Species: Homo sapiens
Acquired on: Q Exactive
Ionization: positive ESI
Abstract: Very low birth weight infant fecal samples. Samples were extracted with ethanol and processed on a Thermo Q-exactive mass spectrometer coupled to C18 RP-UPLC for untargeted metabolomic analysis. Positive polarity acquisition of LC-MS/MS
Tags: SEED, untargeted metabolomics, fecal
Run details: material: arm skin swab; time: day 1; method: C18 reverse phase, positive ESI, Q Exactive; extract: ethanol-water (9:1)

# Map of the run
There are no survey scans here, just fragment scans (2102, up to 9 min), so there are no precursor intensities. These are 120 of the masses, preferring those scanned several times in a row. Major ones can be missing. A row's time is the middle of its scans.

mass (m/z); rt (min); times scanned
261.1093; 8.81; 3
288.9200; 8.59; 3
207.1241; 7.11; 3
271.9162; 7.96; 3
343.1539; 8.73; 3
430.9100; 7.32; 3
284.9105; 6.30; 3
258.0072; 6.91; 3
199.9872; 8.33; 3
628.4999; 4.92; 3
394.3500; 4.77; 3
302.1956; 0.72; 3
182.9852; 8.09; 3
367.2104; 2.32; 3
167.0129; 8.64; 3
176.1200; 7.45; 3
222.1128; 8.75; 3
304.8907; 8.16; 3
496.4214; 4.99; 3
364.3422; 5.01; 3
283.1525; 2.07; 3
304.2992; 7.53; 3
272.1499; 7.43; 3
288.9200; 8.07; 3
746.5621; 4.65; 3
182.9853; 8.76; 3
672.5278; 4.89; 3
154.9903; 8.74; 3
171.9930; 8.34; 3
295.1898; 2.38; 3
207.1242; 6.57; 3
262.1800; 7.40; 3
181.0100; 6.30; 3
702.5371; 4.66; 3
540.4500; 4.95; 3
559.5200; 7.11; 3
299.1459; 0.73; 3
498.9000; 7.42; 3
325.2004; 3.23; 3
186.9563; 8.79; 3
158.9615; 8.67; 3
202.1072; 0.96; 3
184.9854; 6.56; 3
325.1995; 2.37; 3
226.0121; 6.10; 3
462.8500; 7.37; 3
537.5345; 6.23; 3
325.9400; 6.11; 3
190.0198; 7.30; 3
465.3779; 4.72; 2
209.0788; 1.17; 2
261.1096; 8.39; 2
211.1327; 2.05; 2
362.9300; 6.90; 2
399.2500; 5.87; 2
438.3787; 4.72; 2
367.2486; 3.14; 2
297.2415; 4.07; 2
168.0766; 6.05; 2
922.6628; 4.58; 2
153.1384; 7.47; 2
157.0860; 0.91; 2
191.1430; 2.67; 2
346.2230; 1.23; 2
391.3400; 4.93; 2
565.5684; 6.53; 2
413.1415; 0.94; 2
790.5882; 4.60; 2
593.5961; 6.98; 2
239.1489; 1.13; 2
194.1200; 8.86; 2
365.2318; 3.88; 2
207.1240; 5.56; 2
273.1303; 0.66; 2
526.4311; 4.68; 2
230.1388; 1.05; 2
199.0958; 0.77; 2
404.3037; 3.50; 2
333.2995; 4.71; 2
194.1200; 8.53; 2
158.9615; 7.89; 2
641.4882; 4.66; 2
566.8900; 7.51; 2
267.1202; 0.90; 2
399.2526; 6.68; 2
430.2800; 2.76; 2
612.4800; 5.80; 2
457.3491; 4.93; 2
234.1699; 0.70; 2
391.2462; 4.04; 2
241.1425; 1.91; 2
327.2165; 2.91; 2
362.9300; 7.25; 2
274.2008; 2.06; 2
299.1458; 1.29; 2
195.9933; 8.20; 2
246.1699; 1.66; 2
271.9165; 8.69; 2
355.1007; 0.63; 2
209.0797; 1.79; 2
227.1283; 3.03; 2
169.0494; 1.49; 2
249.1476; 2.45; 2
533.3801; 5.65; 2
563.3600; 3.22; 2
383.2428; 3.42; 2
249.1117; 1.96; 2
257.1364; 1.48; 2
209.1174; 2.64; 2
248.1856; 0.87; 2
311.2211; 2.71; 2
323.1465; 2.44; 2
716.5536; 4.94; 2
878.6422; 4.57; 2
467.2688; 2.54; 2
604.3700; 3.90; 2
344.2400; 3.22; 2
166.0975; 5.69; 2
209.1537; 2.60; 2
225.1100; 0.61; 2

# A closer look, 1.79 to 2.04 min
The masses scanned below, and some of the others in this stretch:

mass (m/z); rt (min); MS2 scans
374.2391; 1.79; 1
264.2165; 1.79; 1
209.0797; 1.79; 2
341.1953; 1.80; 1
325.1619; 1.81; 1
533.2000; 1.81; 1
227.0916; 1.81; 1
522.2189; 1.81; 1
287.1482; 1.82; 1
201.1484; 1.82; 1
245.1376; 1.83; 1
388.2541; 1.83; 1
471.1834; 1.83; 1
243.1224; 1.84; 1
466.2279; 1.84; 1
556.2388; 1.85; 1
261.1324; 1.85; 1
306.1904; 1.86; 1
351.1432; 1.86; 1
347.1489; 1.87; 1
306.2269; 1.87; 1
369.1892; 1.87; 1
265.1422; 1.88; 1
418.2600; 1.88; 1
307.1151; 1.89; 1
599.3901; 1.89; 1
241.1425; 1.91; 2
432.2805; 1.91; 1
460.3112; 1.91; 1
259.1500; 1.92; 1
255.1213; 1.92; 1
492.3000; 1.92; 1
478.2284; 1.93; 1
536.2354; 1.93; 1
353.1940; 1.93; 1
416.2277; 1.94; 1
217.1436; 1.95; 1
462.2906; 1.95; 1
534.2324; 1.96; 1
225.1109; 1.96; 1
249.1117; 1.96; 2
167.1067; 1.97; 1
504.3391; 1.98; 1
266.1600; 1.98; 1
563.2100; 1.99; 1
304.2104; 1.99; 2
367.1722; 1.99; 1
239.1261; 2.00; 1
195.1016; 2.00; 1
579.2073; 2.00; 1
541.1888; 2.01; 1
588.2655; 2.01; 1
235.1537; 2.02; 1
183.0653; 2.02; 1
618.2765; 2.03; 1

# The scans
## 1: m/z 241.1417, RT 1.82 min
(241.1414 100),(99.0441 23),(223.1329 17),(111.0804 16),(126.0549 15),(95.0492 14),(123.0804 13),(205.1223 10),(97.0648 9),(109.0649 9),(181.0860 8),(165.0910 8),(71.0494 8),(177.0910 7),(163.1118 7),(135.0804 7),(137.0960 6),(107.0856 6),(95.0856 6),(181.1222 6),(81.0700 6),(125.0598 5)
Formula candidates: C13H21O4+, score 0.87. If right, neutral C13H20O4, [M+H]+. If C13H21O4+: peaks explained: 223.1329 C13H19O3+, 205.1223 C13H17O2+, 181.1222 C11H17O2+, 181.0860 C10H13O3+, 177.0910 C11H13O2+, 165.0910 C10H13O2+, 163.1118 C11H15O+, 137.0960 C9H13O+, 135.0804 C9H11O+, 125.0598 C7H9O2+, 111.0804 C7H11O+, 109.0649 C7H9O+, 107.0856 C8H11+, 99.0441 C5H7O2+, 97.0648 C6H9O+, 95.0856 C7H11+, 95.0492 C6H7O+, 81.0700 C6H9+, 71.0494 C4H7O+. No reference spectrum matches.

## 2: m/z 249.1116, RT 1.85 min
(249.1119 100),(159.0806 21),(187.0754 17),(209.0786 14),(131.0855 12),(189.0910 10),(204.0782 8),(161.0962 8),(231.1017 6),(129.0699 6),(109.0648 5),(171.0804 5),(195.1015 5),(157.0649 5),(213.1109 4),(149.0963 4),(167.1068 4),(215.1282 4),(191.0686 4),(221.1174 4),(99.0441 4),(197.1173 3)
Ion C14H17O4+, likely [M+H]+ of C14H16O4; structure open. Estimated probability 0.71.
Peak formulas, by exact mass: 99.0441: C5H7O2+ | 109.0648: C7H9O+ | 129.0699: C10H9+ | 131.0855: C10H11+ | 149.0963: C10H13O+ | 157.0649: C11H9O+ (loss of C3H8O3) | 159.0806: C11H11O+ (loss of C3H6O3) | 161.0962: C11H13O+ (loss of C3H4O3) | 167.1068: C10H15O2+ (loss of C4H2O2) | 171.0804: C12H11O+ (loss of C2H6O3) | 187.0754: C12H11O2+ (loss of C2H6O2) | 189.0910: C12H13O2+ (loss of C2H4O2) | 195.1015: C11H15O3+ (loss of C3H2O) | 204.0782: C12H12O3+• | 221.1174: C13H17O3+ (loss of CO) | 231.1017: C14H15O3+ (loss of H2O) | 249.1119: C14H17O4+ (precursor)

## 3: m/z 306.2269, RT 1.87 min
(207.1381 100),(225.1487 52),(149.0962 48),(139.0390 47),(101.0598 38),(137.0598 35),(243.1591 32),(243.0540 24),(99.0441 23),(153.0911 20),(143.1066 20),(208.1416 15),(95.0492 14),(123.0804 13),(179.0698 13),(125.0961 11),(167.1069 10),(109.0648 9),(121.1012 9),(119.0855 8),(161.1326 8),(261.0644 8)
Ion C15H32NO5+, likely [M+NH4]+ of C15H28O5; structure open. Estimated probability 0.79.
Peak formulas, by exact mass: 95.0492: C6H7O+ | 99.0441: C5H7O2+ | 101.0598: C5H9O2+ | 109.0648: C7H9O+ | 119.0855: C9H11+ | 137.0598: C8H9O2+ | 139.0390: C7H7O3+ | 143.1066: C8H15O2+ | 149.0962: C10H13O+ | 153.0911: C9H13O2+ | 161.1326: C12H17+ | 167.1069: C10H15O2+ | 207.1381: C13H19O2+ | 225.1487: C13H21O3+ | 243.1591: C13H23O4+

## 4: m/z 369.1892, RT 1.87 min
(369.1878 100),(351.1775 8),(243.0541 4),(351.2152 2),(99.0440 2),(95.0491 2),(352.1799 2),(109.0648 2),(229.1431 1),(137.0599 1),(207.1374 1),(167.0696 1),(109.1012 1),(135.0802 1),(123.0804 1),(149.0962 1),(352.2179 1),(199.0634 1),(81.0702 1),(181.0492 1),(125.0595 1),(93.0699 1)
Precursor loses H2O to 351.1775, C6H10O5 to 207.1374. Small ions: 109.1012 C8H13+, 93.0699 C7H9+, 81.0702 C6H9+. No formula scored well. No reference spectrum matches.

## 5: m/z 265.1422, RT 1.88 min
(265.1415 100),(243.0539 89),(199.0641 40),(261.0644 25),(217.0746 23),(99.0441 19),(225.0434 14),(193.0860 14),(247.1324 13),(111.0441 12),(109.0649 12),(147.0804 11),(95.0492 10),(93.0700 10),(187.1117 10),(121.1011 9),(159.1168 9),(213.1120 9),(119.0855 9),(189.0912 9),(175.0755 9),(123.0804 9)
The ion is C15H21O4+. A better scan would help confirm this.

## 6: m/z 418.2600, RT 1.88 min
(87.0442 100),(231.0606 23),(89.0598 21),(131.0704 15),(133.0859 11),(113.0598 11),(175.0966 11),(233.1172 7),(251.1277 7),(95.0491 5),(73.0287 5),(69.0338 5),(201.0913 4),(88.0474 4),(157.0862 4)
Small ions: 89.0598 C4H9O2+, 87.0442 C4H7O2+. Possible markers: 89.0598 (polyethylene glycol unit). Formula candidates: C24H36NO5+, score 0.26. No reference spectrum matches.

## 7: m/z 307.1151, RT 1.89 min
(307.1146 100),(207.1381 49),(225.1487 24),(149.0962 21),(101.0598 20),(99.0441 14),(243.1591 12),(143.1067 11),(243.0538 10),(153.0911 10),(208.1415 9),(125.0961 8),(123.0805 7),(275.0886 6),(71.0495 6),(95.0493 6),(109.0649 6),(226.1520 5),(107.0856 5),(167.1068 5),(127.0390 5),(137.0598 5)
Precursor loses CH4O to 275.0886. Small ions: 107.0856 C8H11+. No formula scored well. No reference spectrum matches.

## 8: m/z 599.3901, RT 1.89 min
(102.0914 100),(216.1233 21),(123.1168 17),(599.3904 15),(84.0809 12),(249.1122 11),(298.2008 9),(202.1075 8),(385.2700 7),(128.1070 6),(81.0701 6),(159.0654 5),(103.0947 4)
Small ions: 123.1168 C9H15+, 84.0809 C5H10N+, 81.0701 C6H9+. Formula candidates: C31H55N2O9+, score 0.12. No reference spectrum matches.

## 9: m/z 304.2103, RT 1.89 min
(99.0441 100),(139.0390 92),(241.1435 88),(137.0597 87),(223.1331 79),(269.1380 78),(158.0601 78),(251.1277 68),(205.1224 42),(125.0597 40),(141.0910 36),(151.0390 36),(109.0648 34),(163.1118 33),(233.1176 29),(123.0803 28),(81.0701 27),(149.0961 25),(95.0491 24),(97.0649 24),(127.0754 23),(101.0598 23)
Small ions: 81.0701 C6H9+. No formula scored well. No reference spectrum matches.

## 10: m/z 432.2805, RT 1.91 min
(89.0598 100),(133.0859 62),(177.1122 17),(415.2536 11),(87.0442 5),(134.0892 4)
Likely Nonaethylene glycol, OCCOCCOCCOCCOCCOCCOCCOCCOCCO (C18H38O10, [M+NH4]+). Estimated probability 0.88. Class: Organooxygen compounds.
Candidates for C18H38O10 [M+NH4]+, with the chance of each: Nonaethylene glycol, OCCOCCOCCOCCOCCOCCOCCOCCOCCO: 0.88 | none of these: 0.12
Peak formulas, by exact mass: 87.0442: C4H7O2+ | 89.0598: C4H9O2+ | 133.0859: C6H13O3+ | 177.1122: C8H17O4+ | 415.2536: C18H39O10+ (loss of NH3)

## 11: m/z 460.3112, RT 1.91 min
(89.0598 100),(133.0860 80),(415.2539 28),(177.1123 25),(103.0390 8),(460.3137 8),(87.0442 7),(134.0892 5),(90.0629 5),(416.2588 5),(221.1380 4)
Tentatively PEG-10EO, CCOCCOCCOCCOCCOCCOCCOCCOCCOCCO (C20H42O10, [M+NH4]+). Estimated probability 0.54. Class: Organooxygen compounds.
Candidates for C20H42O10 [M+NH4]+, with the chance of each: PEG-10EO, CCOCCOCCOCCOCCOCCOCCOCCOCCOCCO: 0.54 | none of these: 0.46
Peak formulas, by exact mass: 87.0442: C4H7O2+ | 89.0598: C4H9O2+ | 103.0390: C4H7O3+ | 133.0860: C6H13O3+ | 177.1123: C8H17O4+ | 221.1380: C10H21O5+ | 415.2539: C18H39O10+ (loss of C2H7N) | 460.3137: C20H46NO10+ (precursor)

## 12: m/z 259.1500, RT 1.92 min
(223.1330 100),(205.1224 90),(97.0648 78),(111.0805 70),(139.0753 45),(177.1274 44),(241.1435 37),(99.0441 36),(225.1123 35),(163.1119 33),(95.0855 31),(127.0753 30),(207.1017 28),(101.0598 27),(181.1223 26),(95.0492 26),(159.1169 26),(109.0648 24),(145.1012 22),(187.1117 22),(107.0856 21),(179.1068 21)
Small ions: 159.1169 C12H15+, 145.1012 C11H13+, 107.0856 C8H11+, 95.0855 C7H11+. No formula scored well. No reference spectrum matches.

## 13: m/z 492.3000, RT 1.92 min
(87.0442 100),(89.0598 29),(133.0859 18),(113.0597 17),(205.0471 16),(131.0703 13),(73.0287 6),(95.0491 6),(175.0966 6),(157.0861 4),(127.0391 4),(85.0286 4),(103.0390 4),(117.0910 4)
Tentatively OCCOCCOCCOCCOCCOOCCOCCOCCOCCOCCO or a related isomer (C20H42O12, [M+NH4]+). Estimated probability 0.52. Class: Organooxygen compounds.
Candidates for C20H42O12 [M+NH4]+, with the chance of each: OCCOCCOCCOCCOCCOOCCOCCOCCOCCOCCO: 0.19 | none of these: 0.81
Peak formulas, by exact mass: 73.0287: C3H5O2+ | 85.0286: C4H5O2+ | 87.0442: C4H7O2+ | 89.0598: C4H9O2+ | 95.0491: C6H7O+ | 103.0390: C4H7O3+ | 113.0597: C6H9O2+ | 117.0910: C6H13O2+ | 127.0391: C6H7O3+ | 131.0703: C6H11O3+ | 133.0859: C6H13O3+ | 157.0861: C8H13O3+ | 175.0966: C8H15O4+

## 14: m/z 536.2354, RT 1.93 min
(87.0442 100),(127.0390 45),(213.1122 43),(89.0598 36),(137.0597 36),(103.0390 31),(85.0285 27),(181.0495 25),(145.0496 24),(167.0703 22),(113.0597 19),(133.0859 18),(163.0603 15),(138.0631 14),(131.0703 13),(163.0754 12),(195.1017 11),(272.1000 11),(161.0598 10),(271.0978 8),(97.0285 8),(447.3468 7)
Ion C23H38NO13+, likely [M+NH4]+ of C23H34O13; structure open. Estimated probability 0.85.
Peak formulas, by exact mass: 85.0285: C4H5O2+ | 87.0442: C4H7O2+ | 89.0598: C4H9O2+ | 97.0285: C5H5O2+ | 103.0390: C4H7O3+ | 113.0597: C6H9O2+ | 127.0390: C6H7O3+ | 131.0703: C6H11O3+ | 133.0859: C6H13O3+ | 137.0597: C8H9O2+ | 145.0496: C6H9O4+ | 161.0598: C10H9O2+ | 163.0603: C6H11O5+ | 163.0754: C10H11O2+ | 167.0703: C9H11O3+ | 181.0495: C9H9O4+ | 195.1017: C11H15O3+ | 213.1122: C11H17O4+ | 271.0978: C16H15O4+

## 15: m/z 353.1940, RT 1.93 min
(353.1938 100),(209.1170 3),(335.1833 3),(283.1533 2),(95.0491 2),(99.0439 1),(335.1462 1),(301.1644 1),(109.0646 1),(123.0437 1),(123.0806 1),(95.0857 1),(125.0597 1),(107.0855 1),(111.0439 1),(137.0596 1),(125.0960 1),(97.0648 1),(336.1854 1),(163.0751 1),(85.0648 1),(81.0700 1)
Ion formula probably C17H30NaO6+. A better scan would help confirm this. Estimated probability 0.81.
Peak formulas, by exact mass: 81.0700: C6H9+ | 85.0648: C5H9O+ | 95.0491: C6H7O+ | 95.0857: C7H11+ | 97.0648: C6H9O+ | 99.0439: C5H7O2+ | 107.0855: C8H11+ | 109.0646: C7H9O+ | 111.0439: C6H7O2+ | 123.0437: C7H7O2+ | 125.0597: C7H9O2+ | 137.0596: C8H9O2+ | 163.0751: C10H11O2+ | 209.1170: C12H17O3+ | 301.1644: C15H25O6+ (loss of C2H5Na) | 335.1833: C17H28NaO5+ (loss of H2O) | 353.1938: C17H30NaO6+ (precursor)

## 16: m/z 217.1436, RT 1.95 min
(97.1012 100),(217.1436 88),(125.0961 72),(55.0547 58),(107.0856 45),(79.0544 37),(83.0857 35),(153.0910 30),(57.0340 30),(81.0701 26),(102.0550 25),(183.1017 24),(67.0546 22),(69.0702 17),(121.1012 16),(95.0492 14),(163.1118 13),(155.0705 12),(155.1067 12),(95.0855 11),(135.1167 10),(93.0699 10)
A weak lead: MG 8:0;O, C11H22O5, [M+H-H2O]+. Estimated probability 0.74.
Peak formulas, by exact mass: 55.0547: C4H7+ | 57.0340: C3H5O+ | 67.0546: C5H7+ | 69.0702: C5H9+ | 79.0544: C6H7+ | 81.0701: C6H9+ | 83.0857: C6H11+ | 93.0699: C7H9+ | 95.0492: C6H7O+ | 95.0855: C7H11+ | 97.1012: C7H13+ | 107.0856: C8H11+ | 135.1167: C10H15+ | 153.0910: C9H13O2+ | 155.0705: C8H11O3+ | 155.1067: C9H15O2+ (loss of C2H6O2) | 163.1118: C11H15O+ (loss of 3 H2O) | 183.1017: C10H15O3+ | 217.1436: C11H21O4+ (precursor)

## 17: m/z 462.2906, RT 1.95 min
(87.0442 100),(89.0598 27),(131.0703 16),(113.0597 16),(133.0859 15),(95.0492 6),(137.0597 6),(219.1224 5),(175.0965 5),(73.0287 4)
Ion C19H44NO11+, likely [M+NH4]+ of C19H40O11; structure open. Estimated probability 0.75. Class: Organooxygen compounds.
Candidates for C19H40O11 [M+NH4]+, with the chance of each: COC(O)COCCOCCOCCOCCOCCOCCOCCOCCO: 0.18 | OCCOCCOCCOCCOCCOCCOCCOCCOCCOCO: 0.05 | none of these: 0.77
Peak formulas, by exact mass: 73.0287: C3H5O2+ | 87.0442: C4H7O2+ | 89.0598: C4H9O2+ | 95.0492: C6H7O+ | 113.0597: C6H9O2+ | 131.0703: C6H11O3+ | 133.0859: C6H13O3+ | 137.0597: C8H9O2+ | 175.0965: C8H15O4+ | 219.1224: C10H19O5+

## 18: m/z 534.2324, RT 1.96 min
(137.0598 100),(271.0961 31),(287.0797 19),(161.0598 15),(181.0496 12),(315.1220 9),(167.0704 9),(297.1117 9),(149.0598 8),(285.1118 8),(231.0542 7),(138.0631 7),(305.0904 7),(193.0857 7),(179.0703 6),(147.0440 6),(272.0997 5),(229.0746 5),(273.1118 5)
Ion C27H36NO10+, likely [M+NH4]+ of C27H32O10; structure open. Estimated probability 0.78.
Candidates for C27H32O10 [M+NH4]+, with the chance of each: COc1cc(C(O)C(CO)Oc2ccc(C(O)C(CO)c3ccc(O)c(OC)c3)cc2OC)ccc1O: 0.18 | none of these: 0.82
Peak formulas, by exact mass: 137.0598: C8H9O2+ | 147.0440: C9H7O2+ | 149.0598: C9H9O2+ | 161.0598: C10H9O2+ | 167.0704: C9H11O3+ | 179.0703: C10H11O3+ | 181.0496: C9H9O4+ | 193.0857: C11H13O3+ | 271.0961: C16H15O4+ | 273.1118: C16H17O4+ | 285.1118: C17H17O4+ | 287.0797: C15H13NO5+• | 297.1117: C18H17O4+ | 315.1220: C18H19O5+

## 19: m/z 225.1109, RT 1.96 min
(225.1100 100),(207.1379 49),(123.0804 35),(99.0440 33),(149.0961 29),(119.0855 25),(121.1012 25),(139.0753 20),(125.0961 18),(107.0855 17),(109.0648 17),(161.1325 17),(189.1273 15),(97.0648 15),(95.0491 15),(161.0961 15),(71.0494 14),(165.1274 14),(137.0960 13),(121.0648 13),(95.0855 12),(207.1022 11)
Precursor loses CH2O2 + H2O to 161.0961. Small ions: 119.0855 C9H11+, 107.0855 C8H11+, 95.0855 C7H11+. No formula scored well. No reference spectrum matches.

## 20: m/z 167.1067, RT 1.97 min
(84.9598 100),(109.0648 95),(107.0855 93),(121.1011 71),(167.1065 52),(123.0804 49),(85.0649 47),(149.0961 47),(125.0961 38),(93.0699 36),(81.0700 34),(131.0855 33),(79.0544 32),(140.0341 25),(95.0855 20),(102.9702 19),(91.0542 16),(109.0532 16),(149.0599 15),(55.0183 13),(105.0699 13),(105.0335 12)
The ion is C10H15O2+. Estimated probability 1.00.
Peak formulas, by exact mass: 55.0183: C3H3O+ | 79.0544: C6H7+ (loss of C4H8O2) | 81.0700: C6H9+ (loss of C4H6O2) | 85.0649: C5H9O+ (loss of C5H6O) | 91.0542: C7H7+ (loss of C3H8O2) | 93.0699: C7H9+ (loss of C3H6O2) | 95.0855: C7H11+ (loss of C3H4O2) | 105.0335: C7H5O+ | 105.0699: C8H9+ (loss of C2H6O2) | 107.0855: C8H11+ (loss of C2H4O2) | 109.0648: C7H9O+ (loss of C3H6O) | 131.0855: C10H11+ (loss of 2 H2O) | 149.0961: C10H13O+ (loss of H2O) | 167.1065: C10H15O2+ (precursor)

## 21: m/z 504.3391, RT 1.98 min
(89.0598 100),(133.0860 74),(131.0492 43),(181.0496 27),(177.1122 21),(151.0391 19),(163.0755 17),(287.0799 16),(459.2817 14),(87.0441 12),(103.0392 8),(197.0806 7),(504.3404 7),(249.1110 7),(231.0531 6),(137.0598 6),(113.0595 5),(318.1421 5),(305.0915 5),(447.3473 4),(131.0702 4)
Ion C22H50NO11+, likely [M+NH4]+ of C22H46O11; structure open. Estimated probability 0.80. Class: Organooxygen compounds.
Candidates for C22H46O11 [M+NH4]+, with the chance of each: CCOCCOCCOCCOCCOCCOCCOCCOCCOCCOCCO: 0.09 | OCCOCCOCCOCCOCCCCOCCOCCOCCOCCOCCO: 0.06 | none of these: 0.85
Peak formulas, by exact mass: 87.0441: C4H7O2+ | 89.0598: C4H9O2+ | 103.0392: C4H7O3+ | 113.0595: C6H9O2+ | 131.0492: C9H7O+ | 131.0702: C6H11O3+ | 133.0860: C6H13O3+ | 137.0598: C8H9O2+ | 151.0391: C8H7O3+ | 163.0755: C10H11O2+ | 177.1122: C8H17O4+ | 181.0496: C9H9O4+ | 197.0806: C10H13O4+ | 249.1110: C14H17O4+ | 459.2817: C20H43O11+ (loss of C2H7N) | 504.3404: C22H50NO11+ (precursor)

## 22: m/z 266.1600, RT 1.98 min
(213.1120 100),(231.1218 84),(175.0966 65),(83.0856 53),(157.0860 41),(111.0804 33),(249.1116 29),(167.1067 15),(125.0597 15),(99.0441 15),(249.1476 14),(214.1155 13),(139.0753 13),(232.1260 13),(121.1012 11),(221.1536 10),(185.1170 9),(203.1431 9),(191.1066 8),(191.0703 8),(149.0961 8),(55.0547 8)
A weak lead: MG 8:1;O2, C11H20O6, [M+NH4]+. Estimated probability 0.78.
Peak formulas, by exact mass: 55.0547: C4H7+ | 83.0856: C6H11+ | 99.0441: C5H7O2+ | 111.0804: C7H11O+ | 125.0597: C7H9O2+ | 139.0753: C8H11O2+ | 149.0961: C10H13O+ | 157.0860: C8H13O3+ | 167.1067: C10H15O2+ | 175.0966: C8H15O4+ (loss of C3H9NO2) | 185.1170: C10H17O3+ | 213.1120: C11H17O4+ (loss of 2 H2O + NH3) | 231.1218: C11H19O5+ (loss of H2O + NH3)

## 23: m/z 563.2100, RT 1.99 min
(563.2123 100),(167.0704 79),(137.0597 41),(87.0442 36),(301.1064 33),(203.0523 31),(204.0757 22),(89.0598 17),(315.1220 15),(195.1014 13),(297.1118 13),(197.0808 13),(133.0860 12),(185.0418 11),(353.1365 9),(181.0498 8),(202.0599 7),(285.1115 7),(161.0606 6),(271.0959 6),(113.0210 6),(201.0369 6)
Ion formula probably C26H36NaO12+. Estimated probability 0.56.
Peak formulas, by exact mass: 87.0442: C4H7O2+ | 89.0598: C4H9O2+ | 113.0210: C3H6NaO3+ | 133.0860: C6H13O3+ | 137.0597: C8H9O2+ | 161.0606: C10H9O2+ | 167.0704: C9H11O3+ | 181.0498: C9H9O4+ | 185.0418: C6H10NaO5+ | 195.1014: C11H15O3+ | 197.0808: C10H13O4+ | 201.0369: C6H10NaO6+ | 203.0523: C6H12NaO6+ | 204.0757: C10H13NaO3+• | 353.1365: C19H22NaO5+ | 563.2123: C26H36NaO12+ (precursor)

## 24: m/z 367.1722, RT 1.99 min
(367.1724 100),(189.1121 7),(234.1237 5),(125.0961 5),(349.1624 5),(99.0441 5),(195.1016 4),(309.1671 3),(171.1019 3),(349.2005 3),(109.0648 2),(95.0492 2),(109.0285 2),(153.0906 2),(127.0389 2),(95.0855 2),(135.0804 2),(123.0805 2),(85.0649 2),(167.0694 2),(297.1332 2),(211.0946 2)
Ion formula probably C17H28NaO7+. Estimated probability 0.61.
Peak formulas, by exact mass: 85.0649: C5H9O+ | 95.0492: C6H7O+ | 95.0855: C7H11+ | 99.0441: C5H7O2+ | 109.0285: C6H5O2+ | 109.0648: C7H9O+ | 127.0389: C6H7O3+ | 135.0804: C9H11O+ | 153.0906: C9H13O2+ | 167.0694: C9H11O3+ | 171.1019: C9H15O3+ | 189.1121: C9H17O4+ | 195.1016: C11H15O3+ | 211.0946: C9H16NaO4+ | 297.1332: C15H21O6+ | 309.1671: C15H26NaO5+ (loss of C2H2O2) | 349.1624: C17H26NaO6+ (loss of H2O) | 367.1724: C17H28NaO7+ (precursor)

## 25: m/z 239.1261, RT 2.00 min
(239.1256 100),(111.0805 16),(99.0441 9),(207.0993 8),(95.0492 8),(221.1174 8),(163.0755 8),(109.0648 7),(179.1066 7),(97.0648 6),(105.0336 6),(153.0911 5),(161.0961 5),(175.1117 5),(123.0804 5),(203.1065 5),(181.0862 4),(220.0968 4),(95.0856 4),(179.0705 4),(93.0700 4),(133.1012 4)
Precursor loses CH4O to 207.0993. Small ions: 133.1012 C10H13+, 95.0856 C7H11+, 93.0700 C7H9+. No formula scored well. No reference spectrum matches.

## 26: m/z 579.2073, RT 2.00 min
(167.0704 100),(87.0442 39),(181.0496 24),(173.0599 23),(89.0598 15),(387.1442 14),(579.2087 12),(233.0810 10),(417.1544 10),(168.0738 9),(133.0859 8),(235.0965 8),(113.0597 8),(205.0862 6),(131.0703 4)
Ion formula probably C28H35O13+. Estimated probability 0.58.
Peak formulas, by exact mass: 87.0442: C4H7O2+ | 89.0598: C4H9O2+ | 113.0597: C6H9O2+ | 131.0703: C6H11O3+ | 133.0859: C6H13O3+ | 167.0704: C9H11O3+ | 173.0599: C11H9O2+ | 181.0496: C9H9O4+ | 205.0862: C12H13O3+ | 233.0810: C13H13O4+ | 235.0965: C13H15O4+ | 387.1442: C21H23O7+ | 417.1544: C22H25O8+ | 579.2087: C28H35O13+ (precursor)

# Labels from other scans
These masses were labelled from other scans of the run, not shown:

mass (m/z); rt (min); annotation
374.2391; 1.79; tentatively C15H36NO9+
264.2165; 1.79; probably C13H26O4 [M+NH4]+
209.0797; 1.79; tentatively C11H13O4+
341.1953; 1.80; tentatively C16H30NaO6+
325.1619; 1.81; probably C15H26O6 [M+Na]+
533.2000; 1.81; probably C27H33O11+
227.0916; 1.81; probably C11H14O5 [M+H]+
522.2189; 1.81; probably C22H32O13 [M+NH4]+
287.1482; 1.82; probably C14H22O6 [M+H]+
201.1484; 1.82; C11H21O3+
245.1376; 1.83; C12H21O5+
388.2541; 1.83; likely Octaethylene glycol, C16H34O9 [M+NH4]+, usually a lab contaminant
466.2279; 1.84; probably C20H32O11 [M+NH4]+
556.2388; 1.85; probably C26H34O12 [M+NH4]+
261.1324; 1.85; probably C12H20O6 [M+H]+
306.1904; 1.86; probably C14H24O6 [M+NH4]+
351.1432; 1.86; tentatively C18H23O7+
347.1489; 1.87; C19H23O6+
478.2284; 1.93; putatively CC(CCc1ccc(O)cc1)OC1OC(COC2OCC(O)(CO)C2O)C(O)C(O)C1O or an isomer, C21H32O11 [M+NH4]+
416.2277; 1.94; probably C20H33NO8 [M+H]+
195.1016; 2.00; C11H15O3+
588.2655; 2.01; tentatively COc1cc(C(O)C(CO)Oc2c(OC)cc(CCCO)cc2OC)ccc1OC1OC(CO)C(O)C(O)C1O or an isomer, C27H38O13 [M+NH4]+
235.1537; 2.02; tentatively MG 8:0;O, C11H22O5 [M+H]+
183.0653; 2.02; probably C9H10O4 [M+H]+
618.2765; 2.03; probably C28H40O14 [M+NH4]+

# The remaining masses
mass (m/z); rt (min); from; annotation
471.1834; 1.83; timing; probably [M+Na]+ of the molecule that gives 466.2279 (C20H32O11)
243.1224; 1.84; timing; probably [M+H-H2O]+ of the molecule that gives 261.1324 (C12H20O6)
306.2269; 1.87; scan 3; probably C15H28O5 [M+NH4]+
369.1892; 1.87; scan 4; unlabelled
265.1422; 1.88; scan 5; probably C15H21O4+
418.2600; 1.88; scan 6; unlabelled
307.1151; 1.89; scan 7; unlabelled
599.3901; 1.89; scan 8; unlabelled
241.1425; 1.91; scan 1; unlabelled
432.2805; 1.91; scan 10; likely Nonaethylene glycol, C18H38O10 [M+NH4]+, usually a lab contaminant
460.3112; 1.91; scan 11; tentatively PEG-10EO, C20H42O10 [M+NH4]+, usually a lab contaminant
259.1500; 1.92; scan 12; unlabelled
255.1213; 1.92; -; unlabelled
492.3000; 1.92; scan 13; tentatively OCCOCCOCCOCCOCCOOCCOCCOCCOCCOCCO or an isomer, C20H42O12 [M+NH4]+, usually a lab contaminant
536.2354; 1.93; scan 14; probably C23H34O13 [M+NH4]+
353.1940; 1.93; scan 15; tentatively C17H30NaO6+
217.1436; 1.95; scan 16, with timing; probably [M+H-H2O]+ of the molecule that gives 235.1537 (tentatively MG 8:0;O)
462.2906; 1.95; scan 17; probably C19H40O11 [M+NH4]+
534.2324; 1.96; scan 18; probably C27H32O10 [M+NH4]+
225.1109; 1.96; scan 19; unlabelled
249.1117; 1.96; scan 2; probably C14H16O4 [M+H]+
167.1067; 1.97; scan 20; C10H15O2+
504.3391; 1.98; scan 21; probably C22H46O11 [M+NH4]+
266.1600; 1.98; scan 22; tentatively MG 8:1;O2, C11H20O6 [M+NH4]+
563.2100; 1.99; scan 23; tentatively C26H36NaO12+
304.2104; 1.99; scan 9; unlabelled
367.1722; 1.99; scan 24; tentatively C17H28NaO7+
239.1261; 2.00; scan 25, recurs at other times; unlabelled (perhaps background, or a peak's tail)
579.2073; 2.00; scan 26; tentatively C28H35O13+
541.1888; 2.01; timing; probably [M+Na]+ of the molecule that gives 536.2354 (C23H34O13)

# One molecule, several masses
- At 1.84 min, 2 masses probably come from one molecule, C20H32O11: 466.2279 [M+NH4]+ and 471.1834 [M+Na]+.
- At 1.85 min, 2 masses probably come from one molecule, C12H20O6: 261.1324 [M+H]+ and 243.1224 [M+H-H2O]+.
- At 1.93 min, 2 masses probably come from one molecule, C23H34O13: 536.2354 [M+NH4]+ and 541.1888 [M+Na]+.
- At 2.02 min, 2 masses probably come from one molecule, tentatively MG 8:0;O (C11H22O5): 235.1537 [M+H]+ and 217.1436 [M+H-H2O]+.